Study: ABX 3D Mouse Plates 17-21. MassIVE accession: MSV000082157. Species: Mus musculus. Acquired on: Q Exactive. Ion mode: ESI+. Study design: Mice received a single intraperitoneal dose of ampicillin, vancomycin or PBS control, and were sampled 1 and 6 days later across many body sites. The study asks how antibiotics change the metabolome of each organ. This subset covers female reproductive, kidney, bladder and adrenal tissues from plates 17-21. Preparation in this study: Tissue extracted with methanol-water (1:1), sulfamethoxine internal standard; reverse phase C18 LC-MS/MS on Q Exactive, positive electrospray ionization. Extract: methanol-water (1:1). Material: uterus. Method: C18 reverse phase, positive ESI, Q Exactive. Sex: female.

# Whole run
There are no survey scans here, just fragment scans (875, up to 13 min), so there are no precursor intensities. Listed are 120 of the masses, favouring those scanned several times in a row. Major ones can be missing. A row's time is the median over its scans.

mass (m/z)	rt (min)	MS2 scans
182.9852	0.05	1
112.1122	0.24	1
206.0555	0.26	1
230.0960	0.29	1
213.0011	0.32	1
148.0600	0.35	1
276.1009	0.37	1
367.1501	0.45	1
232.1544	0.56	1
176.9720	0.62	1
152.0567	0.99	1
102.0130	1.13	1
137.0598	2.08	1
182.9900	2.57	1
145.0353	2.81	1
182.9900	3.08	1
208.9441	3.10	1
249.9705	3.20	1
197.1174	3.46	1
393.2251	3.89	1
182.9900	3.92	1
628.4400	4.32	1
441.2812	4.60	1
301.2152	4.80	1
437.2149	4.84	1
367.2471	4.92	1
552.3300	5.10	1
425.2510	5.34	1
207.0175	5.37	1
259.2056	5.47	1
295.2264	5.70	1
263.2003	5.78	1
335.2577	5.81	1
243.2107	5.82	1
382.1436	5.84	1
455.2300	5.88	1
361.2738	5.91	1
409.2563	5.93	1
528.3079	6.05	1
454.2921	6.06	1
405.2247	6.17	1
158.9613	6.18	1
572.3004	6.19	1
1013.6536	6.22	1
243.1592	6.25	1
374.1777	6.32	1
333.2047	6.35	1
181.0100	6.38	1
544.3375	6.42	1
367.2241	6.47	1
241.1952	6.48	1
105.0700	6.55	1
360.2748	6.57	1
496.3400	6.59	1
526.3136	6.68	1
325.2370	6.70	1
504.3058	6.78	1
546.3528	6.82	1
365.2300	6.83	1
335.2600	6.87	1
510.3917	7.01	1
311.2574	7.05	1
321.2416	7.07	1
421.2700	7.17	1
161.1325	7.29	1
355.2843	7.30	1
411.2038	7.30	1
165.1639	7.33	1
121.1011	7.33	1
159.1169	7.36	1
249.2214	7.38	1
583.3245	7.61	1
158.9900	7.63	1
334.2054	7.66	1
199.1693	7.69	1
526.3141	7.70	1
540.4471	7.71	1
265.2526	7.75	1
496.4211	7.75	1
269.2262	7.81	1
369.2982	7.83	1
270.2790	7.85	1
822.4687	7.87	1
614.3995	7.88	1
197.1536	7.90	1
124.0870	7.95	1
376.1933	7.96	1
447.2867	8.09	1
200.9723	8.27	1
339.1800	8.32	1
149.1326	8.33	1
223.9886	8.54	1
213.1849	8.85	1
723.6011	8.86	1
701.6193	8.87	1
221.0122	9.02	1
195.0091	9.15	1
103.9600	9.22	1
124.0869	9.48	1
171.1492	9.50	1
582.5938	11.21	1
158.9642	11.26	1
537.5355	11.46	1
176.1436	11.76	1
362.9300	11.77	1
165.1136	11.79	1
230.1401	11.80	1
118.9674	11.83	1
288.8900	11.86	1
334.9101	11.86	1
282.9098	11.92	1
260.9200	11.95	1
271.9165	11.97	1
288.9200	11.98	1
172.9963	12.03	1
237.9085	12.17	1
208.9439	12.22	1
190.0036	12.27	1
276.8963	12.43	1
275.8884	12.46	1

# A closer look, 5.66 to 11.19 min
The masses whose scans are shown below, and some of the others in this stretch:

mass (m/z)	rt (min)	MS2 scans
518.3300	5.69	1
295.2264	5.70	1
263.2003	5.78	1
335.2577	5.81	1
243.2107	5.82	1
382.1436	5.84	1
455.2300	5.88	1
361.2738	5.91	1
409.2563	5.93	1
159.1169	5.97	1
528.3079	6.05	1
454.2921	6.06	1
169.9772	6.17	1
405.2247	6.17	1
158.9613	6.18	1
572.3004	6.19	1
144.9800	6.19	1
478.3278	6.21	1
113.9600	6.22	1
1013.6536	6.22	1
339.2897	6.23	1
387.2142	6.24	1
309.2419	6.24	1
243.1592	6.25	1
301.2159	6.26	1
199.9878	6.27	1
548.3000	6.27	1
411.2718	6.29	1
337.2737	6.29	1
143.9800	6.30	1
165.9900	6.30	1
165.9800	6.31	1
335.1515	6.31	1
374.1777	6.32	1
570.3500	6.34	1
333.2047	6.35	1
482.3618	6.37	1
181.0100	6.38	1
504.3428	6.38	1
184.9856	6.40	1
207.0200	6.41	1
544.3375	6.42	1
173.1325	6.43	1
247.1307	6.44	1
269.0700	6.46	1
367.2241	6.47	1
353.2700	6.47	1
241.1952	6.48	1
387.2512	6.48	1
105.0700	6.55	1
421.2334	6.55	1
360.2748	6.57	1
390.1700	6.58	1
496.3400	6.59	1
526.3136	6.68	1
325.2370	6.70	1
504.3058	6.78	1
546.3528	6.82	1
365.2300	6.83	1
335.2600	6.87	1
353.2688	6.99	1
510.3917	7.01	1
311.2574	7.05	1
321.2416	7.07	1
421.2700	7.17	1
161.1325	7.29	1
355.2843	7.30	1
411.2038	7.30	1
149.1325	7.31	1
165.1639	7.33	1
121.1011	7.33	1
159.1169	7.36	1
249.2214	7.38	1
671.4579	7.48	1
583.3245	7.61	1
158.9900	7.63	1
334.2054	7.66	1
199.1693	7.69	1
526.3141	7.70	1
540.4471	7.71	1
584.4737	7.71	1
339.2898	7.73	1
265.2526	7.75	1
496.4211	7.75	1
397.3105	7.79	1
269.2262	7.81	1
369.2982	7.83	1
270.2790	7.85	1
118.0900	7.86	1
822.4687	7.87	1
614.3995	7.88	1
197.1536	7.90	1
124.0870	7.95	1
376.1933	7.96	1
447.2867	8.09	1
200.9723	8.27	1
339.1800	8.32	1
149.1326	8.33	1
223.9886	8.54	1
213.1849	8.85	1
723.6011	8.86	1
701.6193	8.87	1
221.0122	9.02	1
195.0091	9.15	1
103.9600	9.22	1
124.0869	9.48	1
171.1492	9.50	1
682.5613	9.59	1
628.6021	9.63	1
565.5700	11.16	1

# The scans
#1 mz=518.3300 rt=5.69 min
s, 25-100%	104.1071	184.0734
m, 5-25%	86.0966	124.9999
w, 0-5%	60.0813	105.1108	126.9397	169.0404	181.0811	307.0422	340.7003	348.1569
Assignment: Fragments with one fitting formula: 104.1071 C5H14NO+, 86.0966 C5H12N+. No confident formula. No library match.

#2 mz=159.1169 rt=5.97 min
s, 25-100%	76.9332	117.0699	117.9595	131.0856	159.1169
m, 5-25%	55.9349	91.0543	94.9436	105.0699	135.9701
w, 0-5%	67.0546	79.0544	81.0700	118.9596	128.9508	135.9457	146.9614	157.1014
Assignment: Composition C12H15+; not identified further.

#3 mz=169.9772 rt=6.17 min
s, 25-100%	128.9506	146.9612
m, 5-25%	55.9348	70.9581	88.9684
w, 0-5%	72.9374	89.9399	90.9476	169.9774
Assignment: Likely inorganic or metal-containing ion.

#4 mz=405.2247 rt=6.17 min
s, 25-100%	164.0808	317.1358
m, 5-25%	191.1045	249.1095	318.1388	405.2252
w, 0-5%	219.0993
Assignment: Best ion formula, uncertain: C21H34NaO6+.
Peaks:
  405.2252 precursor
  317.1358 C16H22NaO5+ loss of C5H12O
  249.1095 C12H18NaO4+
  191.1045 C10H16NaO2+

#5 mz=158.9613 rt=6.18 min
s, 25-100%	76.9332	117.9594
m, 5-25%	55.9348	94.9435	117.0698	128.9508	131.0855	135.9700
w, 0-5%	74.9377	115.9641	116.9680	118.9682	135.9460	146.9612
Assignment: Likely salt cluster ion.

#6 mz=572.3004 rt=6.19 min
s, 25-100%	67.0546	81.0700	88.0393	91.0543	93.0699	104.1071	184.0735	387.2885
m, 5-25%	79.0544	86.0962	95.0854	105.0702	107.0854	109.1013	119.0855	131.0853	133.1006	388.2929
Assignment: Tentatively the lipid LPS 22:5 (C28H46NO9P, [M+H]+).
Peaks:
  387.2885 C25H39O3+
  184.0735 C5H15NO4P+
  133.1006 C10H13+
  131.0853 C10H11+
  119.0855 C9H11+
  109.1013 C8H13+
  107.0854 C8H11+
  105.0702 C8H9+
  104.1071 C5H14NO+
  95.0854 C7H11+
  93.0699 C7H9+
  91.0543 C7H7+
  88.0393 C3H6NO2+
  86.0962 C5H12N+
  81.0700 C6H9+
  79.0544 C6H7+
  67.0546 C5H7+

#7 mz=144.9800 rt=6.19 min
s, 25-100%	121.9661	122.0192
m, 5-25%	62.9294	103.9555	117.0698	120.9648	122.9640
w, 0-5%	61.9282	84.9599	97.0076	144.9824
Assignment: Likely inorganic or metal-containing ion.

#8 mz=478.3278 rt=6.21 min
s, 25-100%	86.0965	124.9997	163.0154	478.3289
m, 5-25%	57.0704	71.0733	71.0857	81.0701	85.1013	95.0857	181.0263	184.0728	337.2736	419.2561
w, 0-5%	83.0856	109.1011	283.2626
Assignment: Tentatively the lipid LPC 16:0 (C24H50NO7P, [M+H-H2O]+).
Peaks:
  478.3289 precursor
  419.2561 C21H40O6P+ loss of C3H9N
  337.2736 C21H37O3+
  184.0728 C5H15NO4P+
  181.0263 C5H10O5P+
  163.0154 C5H8O4P+
  124.9997 C2H6O4P+
  109.1011 C8H13+
  95.0857 C7H11+
  86.0965 C5H12N+
  85.1013 C6H13+
  81.0701 C6H9+
  71.0857 C5H11+
  57.0704 C4H9+

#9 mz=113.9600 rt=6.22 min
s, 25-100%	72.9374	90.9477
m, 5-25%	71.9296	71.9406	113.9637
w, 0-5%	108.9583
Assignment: Likely inorganic or metal-containing ion.

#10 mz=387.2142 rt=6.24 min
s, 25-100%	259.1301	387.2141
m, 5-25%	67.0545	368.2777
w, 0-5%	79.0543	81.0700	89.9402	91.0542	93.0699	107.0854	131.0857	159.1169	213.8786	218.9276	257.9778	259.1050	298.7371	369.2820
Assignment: Best ion formula, uncertain: C21H32NaO5+.
Peaks:
  387.2141 precursor
  259.1301 C14H20NaO3+
  93.0699 C7H9+
  91.0542 C7H7+
  81.0700 C6H9+
  79.0543 C6H7+
  67.0545 C5H7+

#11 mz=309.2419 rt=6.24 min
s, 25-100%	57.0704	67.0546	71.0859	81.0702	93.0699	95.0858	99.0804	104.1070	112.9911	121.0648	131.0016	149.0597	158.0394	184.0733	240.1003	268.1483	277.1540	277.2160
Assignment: Mass differences fit CH4O to 277.2160. Fragments with one fitting formula: 121.0648 C8H9O+, 104.1070 C5H14NO+, 99.0804 C6H11O+, 95.0858 C7H11+, 93.0699 C7H9+, 81.0702 C6H9+, 71.0859 C5H11+, 67.0546 C5H7+, 57.0704 C4H9+. No confident formula. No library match.

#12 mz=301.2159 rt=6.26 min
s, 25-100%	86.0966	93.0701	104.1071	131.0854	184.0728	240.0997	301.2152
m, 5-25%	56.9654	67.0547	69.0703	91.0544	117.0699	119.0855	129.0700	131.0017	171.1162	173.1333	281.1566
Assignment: Fragments with one fitting formula: 171.1162 C13H15+, 131.0854 C10H11+, 129.0700 C10H9+, 119.0855 C9H11+, 117.0699 C9H9+, 93.0701 C7H9+, 91.0544 C7H7+, 86.0966 C5H12N+, 69.0703 C5H9+, 67.0547 C5H7+. No confident formula. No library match.

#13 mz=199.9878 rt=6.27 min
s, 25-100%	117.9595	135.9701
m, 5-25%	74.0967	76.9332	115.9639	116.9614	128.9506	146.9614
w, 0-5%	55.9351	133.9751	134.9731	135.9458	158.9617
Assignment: Likely inorganic or metal-containing ion.

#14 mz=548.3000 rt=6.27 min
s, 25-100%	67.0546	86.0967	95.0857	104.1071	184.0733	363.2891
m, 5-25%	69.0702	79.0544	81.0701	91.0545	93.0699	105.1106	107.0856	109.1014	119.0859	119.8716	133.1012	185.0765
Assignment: Tentatively the lipid LPS 20:3 (C26H46NO9P, [M+H]+).
Peaks:
  363.2891 C23H39O3+
  184.0733 C5H15NO4P+
  133.1012 C10H13+
  119.0859 C9H11+
  109.1014 C8H13+
  107.0856 C8H11+
  104.1071 C5H14NO+
  95.0857 C7H11+
  93.0699 C7H9+
  91.0545 C7H7+
  86.0967 C5H12N+
  81.0701 C6H9+
  79.0544 C6H7+
  69.0702 C5H9+
  67.0546 C5H7+

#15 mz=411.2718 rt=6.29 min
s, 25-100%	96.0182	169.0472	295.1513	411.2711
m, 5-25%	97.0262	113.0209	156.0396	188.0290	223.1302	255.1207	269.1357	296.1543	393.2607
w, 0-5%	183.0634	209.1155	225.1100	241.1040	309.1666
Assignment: Mass differences fit H2O to 393.2607. Candidate ion formulas, none certain: C21H40NaO6+ 0.51. If right, neutral C21H40O6, [M+Na]+. If C21H40NaO6+: peaks explained: 393.2607 C21H38NaO5+, 309.1666 C15H26NaO5+, 295.1513 C14H24NaO5+, 269.1357 C12H22NaO5+, 255.1207 C11H20NaO5+, 223.1302 C11H20NaO3+, 169.0472 C6H10NaO4+, 113.0209 C3H6NaO3+, 97.0262 C3H6NaO2+. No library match.

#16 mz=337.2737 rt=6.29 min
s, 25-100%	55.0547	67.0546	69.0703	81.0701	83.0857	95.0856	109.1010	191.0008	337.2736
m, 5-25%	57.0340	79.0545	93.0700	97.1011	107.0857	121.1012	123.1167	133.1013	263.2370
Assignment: Tentatively the lipid MG 18:2 (C21H38O4, [M+H-H2O]+).
Peaks:
  337.2736 precursor
  263.2370 C18H31O+ loss of C3H6O2
  133.1013 C10H13+
  123.1167 C9H15+
  121.1012 C9H13+
  109.1010 C8H13+
  107.0857 C8H11+
  97.1011 C7H13+
  95.0856 C7H11+
  93.0700 C7H9+
  83.0857 C6H11+
  81.0701 C6H9+
  79.0545 C6H7+
  69.0703 C5H9+
  67.0546 C5H7+
  57.0340 C3H5O+
  55.0547 C4H7+

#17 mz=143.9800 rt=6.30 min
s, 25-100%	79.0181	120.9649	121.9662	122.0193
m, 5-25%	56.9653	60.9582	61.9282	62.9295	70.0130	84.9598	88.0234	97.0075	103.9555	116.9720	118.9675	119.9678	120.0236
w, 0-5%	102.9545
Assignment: Likely inorganic or metal-containing ion.

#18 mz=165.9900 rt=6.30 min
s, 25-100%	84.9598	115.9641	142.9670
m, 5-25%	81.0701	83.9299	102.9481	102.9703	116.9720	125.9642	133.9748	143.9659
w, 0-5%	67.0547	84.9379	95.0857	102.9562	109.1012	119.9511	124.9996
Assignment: Likely inorganic or metal-containing ion.

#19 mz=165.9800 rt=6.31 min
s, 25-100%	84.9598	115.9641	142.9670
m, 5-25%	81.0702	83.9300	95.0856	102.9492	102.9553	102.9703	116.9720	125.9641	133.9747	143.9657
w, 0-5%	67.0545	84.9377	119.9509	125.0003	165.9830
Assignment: Likely inorganic or metal-containing ion.

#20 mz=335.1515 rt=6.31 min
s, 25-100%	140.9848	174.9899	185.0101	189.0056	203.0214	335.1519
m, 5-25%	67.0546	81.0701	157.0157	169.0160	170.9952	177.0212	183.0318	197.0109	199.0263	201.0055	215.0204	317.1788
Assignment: Fragments with one fitting formula: 81.0701 C6H9+, 67.0546 C5H7+. No confident formula. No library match.

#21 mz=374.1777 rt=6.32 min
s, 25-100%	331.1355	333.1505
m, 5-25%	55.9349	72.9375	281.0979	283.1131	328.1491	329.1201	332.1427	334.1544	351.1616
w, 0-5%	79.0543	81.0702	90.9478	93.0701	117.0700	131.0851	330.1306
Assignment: Likely metal adduct ion.

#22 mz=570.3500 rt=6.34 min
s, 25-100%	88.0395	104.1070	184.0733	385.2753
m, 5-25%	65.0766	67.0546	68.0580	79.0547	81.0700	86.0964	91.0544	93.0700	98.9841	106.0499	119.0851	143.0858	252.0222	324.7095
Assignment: Fragments with one fitting formula: 143.0858 C11H11+, 119.0851 C9H11+, 106.0499 C3H8NO3+, 104.1070 C5H14NO+, 93.0700 C7H9+, 91.0544 C7H7+, 88.0395 C3H6NO2+, 86.0964 C5H12N+, 81.0700 C6H9+, 79.0547 C6H7+, 67.0546 C5H7+. No confident formula. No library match.

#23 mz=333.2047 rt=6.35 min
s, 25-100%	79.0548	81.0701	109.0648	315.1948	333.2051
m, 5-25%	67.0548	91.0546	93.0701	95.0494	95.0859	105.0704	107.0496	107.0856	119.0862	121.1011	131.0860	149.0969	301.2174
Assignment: Best ion formula, uncertain: C18H30NaO4+. This scan alone may not settle the call.
Peaks:
  333.2051 precursor
  149.0969 C10H13O+
  131.0860 C10H11+
  121.1011 C9H13+
  119.0862 C9H11+
  109.0648 C7H9O+
  107.0856 C8H11+
  107.0496 C7H7O+
  105.0704 C8H9+
  95.0859 C7H11+
  95.0494 C6H7O+
  93.0701 C7H9+
  91.0546 C7H7+
  81.0701 C6H9+
  79.0548 C6H7+
  67.0548 C5H7+

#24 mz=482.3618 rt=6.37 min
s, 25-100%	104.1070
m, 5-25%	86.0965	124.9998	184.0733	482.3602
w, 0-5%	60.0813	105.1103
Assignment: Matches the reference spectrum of LPC O-16:0: C24H52NO6P, ion [M+H]+. Class: ether lysophosphatidylcholine.
Peaks:
  482.3602 precursor
  184.0733 C5H15NO4P+
  124.9998 C2H6O4P+
  104.1070 C5H14NO+
  86.0965 C5H12N+
  60.0813 C3H10N+

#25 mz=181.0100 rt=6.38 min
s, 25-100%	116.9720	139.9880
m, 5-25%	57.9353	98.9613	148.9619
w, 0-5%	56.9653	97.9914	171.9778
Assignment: Likely inorganic or metal-containing ion.

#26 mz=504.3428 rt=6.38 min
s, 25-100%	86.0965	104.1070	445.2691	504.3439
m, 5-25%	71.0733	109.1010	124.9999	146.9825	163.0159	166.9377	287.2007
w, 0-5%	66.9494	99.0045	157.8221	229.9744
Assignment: Comes out with scan 24, and together they fit one molecule, C24H52NO6P, as [M+H]+ there and [M+Na]+ here. Likely the lipid LPC O-16:0 (C24H52NO6P, [M+Na]+). Another ion of the same compound would help confirm this.
Peaks:
  504.3439 precursor
  445.2691 C21H43NaO6P+ loss of C3H9N
  146.9825 C2H5NaO4P+
  109.1010 C8H13+
  104.1070 C5H14NO+
  99.0045 C2H4NaO3+
  86.0965 C5H12N+

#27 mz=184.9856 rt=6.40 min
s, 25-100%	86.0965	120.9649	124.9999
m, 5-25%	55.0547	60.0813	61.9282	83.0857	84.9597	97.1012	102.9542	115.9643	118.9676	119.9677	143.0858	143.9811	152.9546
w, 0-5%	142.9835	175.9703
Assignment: Likely inorganic or metal-containing ion. This scan alone may not settle the call.

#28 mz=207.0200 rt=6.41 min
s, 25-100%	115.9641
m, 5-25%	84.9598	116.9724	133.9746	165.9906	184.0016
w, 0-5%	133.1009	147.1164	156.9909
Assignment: Likely inorganic or metal-containing ion. This scan alone may not settle the call.

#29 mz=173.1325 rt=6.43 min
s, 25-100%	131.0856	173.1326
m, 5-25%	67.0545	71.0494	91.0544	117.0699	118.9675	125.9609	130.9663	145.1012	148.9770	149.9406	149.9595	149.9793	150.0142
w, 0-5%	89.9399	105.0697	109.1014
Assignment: Composition C13H17+; not identified further. This scan alone may not settle the call.
Peaks:
  173.1326 precursor
  145.1012 C11H13+ loss of C2H4
  131.0856 C10H11+ loss of C3H6
  117.0699 C9H9+ loss of C4H8
  109.1014 C8H13+ loss of C5H4
  105.0697 C8H9+ loss of C5H8
  91.0544 C7H7+ loss of C6H10
  67.0545 C5H7+

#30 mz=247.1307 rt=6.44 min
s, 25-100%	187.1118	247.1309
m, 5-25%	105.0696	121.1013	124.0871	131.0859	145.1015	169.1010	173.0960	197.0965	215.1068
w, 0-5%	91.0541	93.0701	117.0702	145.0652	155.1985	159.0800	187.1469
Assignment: Likely formula C13H20O3 ([M+Na]+, ion C13H20NaO3+). Another ion of the same compound would help confirm this.
Peaks:
  247.1309 precursor
  187.1118 C13H15O+
  173.0960 C12H13O+
  169.1010 C13H13+
  159.0800 C11H11O+
  145.1015 C11H13+
  145.0652 C10H9O+
  131.0859 C10H11+
  121.1013 C9H13+
  117.0702 C9H9+
  105.0696 C8H9+
  93.0701 C7H9+
  91.0541 C7H7+

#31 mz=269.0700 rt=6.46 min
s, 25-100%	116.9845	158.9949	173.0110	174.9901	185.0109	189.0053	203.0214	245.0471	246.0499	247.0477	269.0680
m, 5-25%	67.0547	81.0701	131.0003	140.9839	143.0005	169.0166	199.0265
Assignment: Likely metal adduct ion.

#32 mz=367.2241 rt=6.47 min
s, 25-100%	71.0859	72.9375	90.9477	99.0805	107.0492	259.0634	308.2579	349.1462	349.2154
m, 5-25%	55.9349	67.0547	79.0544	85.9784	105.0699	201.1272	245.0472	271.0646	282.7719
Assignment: Best ion formula, uncertain: C22H32NaO3+. This scan alone may not settle the call.

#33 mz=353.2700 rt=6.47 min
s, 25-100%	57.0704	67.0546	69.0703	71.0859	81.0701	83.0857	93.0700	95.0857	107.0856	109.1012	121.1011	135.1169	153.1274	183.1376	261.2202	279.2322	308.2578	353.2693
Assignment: Tentatively the lipid MG 18:2;O (C21H38O5, [M+H-H2O]+).
Peaks:
  353.2693 precursor
  279.2322 C18H31O2+ loss of C3H6O2
  183.1376 C11H19O2+
  153.1274 C10H17O+
  135.1169 C10H15+
  121.1011 C9H13+
  109.1012 C8H13+
  107.0856 C8H11+
  95.0857 C7H11+
  93.0700 C7H9+
  83.0857 C6H11+
  81.0701 C6H9+
  71.0859 C5H11+
  69.0703 C5H9+
  67.0546 C5H7+
  57.0704 C4H9+

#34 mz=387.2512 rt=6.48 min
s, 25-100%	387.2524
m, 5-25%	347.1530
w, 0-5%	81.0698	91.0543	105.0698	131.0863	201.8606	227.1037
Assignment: Best ion formula, uncertain: C22H36NaO4+.
Structure candidates for C22H36O4 [M+Na]+, most likely first:
  11-Deoxy-16,16-dimethyl-PGE2, CCCCC(C)(C)C(O)C=CC1CCC(=O)C1CC=CCCCC(=O)O, p=0.10
  other, p=0.90
Peaks:
  387.2524 precursor
  227.1037 C13H16NaO2+
  131.0863 C10H11+
  105.0698 C8H9+
  91.0543 C7H7+
  81.0698 C6H9+

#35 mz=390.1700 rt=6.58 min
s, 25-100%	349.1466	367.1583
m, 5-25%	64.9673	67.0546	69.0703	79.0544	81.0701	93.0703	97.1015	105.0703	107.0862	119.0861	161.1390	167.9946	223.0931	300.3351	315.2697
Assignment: Fragments with one fitting formula: 119.0861 C9H11+, 107.0862 C8H11+, 105.0703 C8H9+, 97.1015 C7H13+, 93.0703 C7H9+, 81.0701 C6H9+, 79.0544 C6H7+, 69.0703 C5H9+, 67.0546 C5H7+. No confident formula. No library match.

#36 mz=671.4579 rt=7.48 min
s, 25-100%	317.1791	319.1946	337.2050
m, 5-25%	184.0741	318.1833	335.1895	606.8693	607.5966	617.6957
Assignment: Candidate ion formulas, none certain: C32H68N2O10P+ 0.08. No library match.

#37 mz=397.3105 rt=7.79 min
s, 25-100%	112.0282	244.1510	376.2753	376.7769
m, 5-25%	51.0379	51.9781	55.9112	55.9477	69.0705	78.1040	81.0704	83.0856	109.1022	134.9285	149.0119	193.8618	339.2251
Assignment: Composition C27H41O2+; not identified further. This scan alone may not settle the call. Some main peaks are unassigned, so the spectrum may be mixed.

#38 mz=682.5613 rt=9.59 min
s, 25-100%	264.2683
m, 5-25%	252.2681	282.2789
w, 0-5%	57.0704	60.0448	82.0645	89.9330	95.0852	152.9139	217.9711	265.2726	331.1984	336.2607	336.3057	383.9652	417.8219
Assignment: Likely the lipid HexCer 34:1;O2 (C40H77NO8, [M+H-H2O]+).
Peaks:
  282.2789 C18H36NO+
  264.2683 C18H34N+
  252.2681 C17H34N+

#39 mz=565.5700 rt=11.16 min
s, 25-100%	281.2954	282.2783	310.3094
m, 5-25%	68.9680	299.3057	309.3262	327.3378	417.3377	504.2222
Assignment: [M+H]+ of C36H72N2O2; probably N-[2-(hexadecanoylamino)ethyl]octadecanamide, CCCCCCCCCCCCCCCCCC(=O)NCCNC(=O)CCCCCCCCCCCCCCC or a near isomer. Class: Fatty Acyls.
Peaks:
  327.3378 C20H43N2O+
  310.3094 C20H40NO+
  309.3262 C20H41N2+
  299.3057 C18H39N2O+
  282.2783 C18H36NO+
  281.2954 C18H37N2+

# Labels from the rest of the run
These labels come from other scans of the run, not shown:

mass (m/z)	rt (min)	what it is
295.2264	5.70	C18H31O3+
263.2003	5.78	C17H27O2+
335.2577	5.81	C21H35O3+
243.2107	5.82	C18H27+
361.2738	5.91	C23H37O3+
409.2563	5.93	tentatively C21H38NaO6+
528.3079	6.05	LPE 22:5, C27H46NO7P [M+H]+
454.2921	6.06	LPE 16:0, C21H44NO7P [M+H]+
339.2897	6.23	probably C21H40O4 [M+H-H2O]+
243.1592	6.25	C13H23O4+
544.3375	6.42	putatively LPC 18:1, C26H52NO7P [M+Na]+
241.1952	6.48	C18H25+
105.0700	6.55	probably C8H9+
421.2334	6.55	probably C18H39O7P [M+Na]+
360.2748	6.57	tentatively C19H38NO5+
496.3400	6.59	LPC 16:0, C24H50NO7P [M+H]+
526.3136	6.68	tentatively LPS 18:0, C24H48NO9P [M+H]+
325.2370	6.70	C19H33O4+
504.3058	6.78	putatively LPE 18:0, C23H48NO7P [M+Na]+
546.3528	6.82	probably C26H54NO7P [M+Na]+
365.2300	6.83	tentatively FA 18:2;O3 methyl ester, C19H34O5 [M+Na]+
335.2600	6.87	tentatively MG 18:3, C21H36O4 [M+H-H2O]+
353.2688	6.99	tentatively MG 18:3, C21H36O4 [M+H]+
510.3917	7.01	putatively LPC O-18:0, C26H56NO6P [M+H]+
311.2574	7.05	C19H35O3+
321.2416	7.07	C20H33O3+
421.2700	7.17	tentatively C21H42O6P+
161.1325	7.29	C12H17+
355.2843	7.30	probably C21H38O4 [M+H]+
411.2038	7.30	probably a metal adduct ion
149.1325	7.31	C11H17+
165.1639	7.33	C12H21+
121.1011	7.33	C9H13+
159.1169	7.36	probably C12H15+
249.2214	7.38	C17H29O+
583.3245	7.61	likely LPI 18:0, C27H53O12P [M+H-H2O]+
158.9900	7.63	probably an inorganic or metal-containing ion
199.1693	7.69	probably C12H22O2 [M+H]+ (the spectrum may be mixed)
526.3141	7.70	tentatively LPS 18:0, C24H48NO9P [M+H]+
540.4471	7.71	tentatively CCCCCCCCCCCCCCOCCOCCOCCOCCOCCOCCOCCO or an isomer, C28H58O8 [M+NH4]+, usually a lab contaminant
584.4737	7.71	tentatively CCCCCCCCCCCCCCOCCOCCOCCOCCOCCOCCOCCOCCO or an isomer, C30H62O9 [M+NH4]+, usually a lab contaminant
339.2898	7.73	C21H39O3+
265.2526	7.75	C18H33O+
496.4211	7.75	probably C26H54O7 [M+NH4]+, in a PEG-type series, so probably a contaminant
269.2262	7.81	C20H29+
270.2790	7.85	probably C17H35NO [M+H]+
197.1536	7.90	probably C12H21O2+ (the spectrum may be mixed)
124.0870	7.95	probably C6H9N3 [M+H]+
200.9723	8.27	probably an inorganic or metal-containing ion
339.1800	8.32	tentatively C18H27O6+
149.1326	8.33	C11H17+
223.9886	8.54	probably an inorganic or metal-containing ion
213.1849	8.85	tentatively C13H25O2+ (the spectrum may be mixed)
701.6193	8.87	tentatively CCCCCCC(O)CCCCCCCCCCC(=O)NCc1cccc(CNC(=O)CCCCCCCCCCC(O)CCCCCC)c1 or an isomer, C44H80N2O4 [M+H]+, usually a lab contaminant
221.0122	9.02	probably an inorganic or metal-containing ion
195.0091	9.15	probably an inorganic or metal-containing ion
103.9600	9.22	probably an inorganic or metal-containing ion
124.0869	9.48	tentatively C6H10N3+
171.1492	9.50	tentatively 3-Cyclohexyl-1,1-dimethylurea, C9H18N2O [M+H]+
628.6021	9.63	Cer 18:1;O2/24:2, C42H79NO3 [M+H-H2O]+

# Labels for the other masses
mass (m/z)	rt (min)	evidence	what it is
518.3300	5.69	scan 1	unlabelled
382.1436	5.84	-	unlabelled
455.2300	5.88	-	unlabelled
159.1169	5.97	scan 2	probably C12H15+
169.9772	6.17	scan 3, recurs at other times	probably an inorganic or metal-containing ion (perhaps background, or a peak's tail)
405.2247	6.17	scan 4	tentatively C21H34NaO6+
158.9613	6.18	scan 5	probably a salt cluster ion
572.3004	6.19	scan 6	tentatively LPS 22:5, C28H46NO9P [M+H]+
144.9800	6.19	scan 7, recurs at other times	probably an inorganic or metal-containing ion (perhaps background, or a peak's tail)
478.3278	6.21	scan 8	tentatively LPC 16:0, C24H50NO7P [M+H-H2O]+
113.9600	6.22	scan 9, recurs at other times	probably an inorganic or metal-containing ion (perhaps background, or a peak's tail)
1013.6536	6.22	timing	probably [2M+Na]+ of the molecule that gives 478.3278 (tentatively LPC 16:0)
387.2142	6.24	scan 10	tentatively C21H32NaO5+
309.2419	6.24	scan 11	unlabelled
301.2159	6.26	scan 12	unlabelled
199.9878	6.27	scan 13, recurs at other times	probably an inorganic or metal-containing ion (perhaps background, or a peak's tail)
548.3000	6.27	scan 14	tentatively LPS 20:3, C26H46NO9P [M+H]+
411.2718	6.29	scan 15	unlabelled
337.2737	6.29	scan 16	tentatively MG 18:2, C21H38O4 [M+H-H2O]+
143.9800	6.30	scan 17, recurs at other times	probably an inorganic or metal-containing ion (perhaps background, or a peak's tail)
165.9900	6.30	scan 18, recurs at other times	probably an inorganic or metal-containing ion (perhaps background, or a peak's tail)
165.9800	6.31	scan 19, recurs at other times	probably an inorganic or metal-containing ion (perhaps background, or a peak's tail)
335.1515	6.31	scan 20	unlabelled
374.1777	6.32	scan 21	probably a metal adduct ion
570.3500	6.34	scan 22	unlabelled
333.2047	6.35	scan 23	tentatively C18H30NaO4+
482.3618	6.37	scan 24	putatively LPC O-16:0, C24H52NO6P [M+H]+
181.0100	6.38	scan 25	probably an inorganic or metal-containing ion
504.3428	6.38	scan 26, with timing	probably [M+Na]+ of the molecule that gives 482.3618 (putatively LPC O-16:0)
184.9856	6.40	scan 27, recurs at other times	probably an inorganic or metal-containing ion (perhaps background, or a peak's tail)
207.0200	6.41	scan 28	probably an inorganic or metal-containing ion
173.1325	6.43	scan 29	probably C13H17+
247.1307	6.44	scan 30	probably C13H20O3 [M+Na]+
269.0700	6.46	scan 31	probably a metal adduct ion
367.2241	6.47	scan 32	tentatively C22H32NaO3+
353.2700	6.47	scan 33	tentatively MG 18:2;O, C21H38O5 [M+H-H2O]+
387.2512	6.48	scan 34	tentatively C22H36NaO4+
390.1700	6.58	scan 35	unlabelled
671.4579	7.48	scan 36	unlabelled
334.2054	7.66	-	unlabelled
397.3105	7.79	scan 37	probably C27H41O2+ (the spectrum may be mixed)
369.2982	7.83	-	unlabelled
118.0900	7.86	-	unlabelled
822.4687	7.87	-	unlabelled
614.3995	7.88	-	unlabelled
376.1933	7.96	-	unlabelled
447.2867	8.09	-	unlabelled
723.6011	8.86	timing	probably [M+Na]+ of the molecule that gives 701.6193 (C44H80N2O4), usually a lab contaminant
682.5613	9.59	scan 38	likely HexCer 34:1;O2, C40H77NO8 [M+H-H2O]+
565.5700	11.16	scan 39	likely N-[2-(hexadecanoylamino)ethyl]octadecanamide or an isomer, C36H72N2O2 [M+H]+, usually a lab contaminant

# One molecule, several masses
- At 6.21 min, 2 masses probably come from one molecule, tentatively LPC 16:0 (C24H50NO7P): 478.3278 [M+H-H2O]+ and 1013.6536 [2M+Na]+.
- At 6.37 min, 2 masses probably come from one molecule, putatively LPC O-16:0 (C24H52NO6P): 482.3618 [M+H]+ and 504.3428 [M+Na]+.
- At 8.87 min, 2 masses probably come from one molecule, tentatively CCCCCCC(O)CCCCCCCCCCC(=O)NCc1cccc(CNC(=O)CCCCCCCCCCC(O)CCCCCC)c1 or an isomer (C44H80N2O4), usually a lab contaminant: 701.6193 [M+H]+ and 723.6011 [M+Na]+.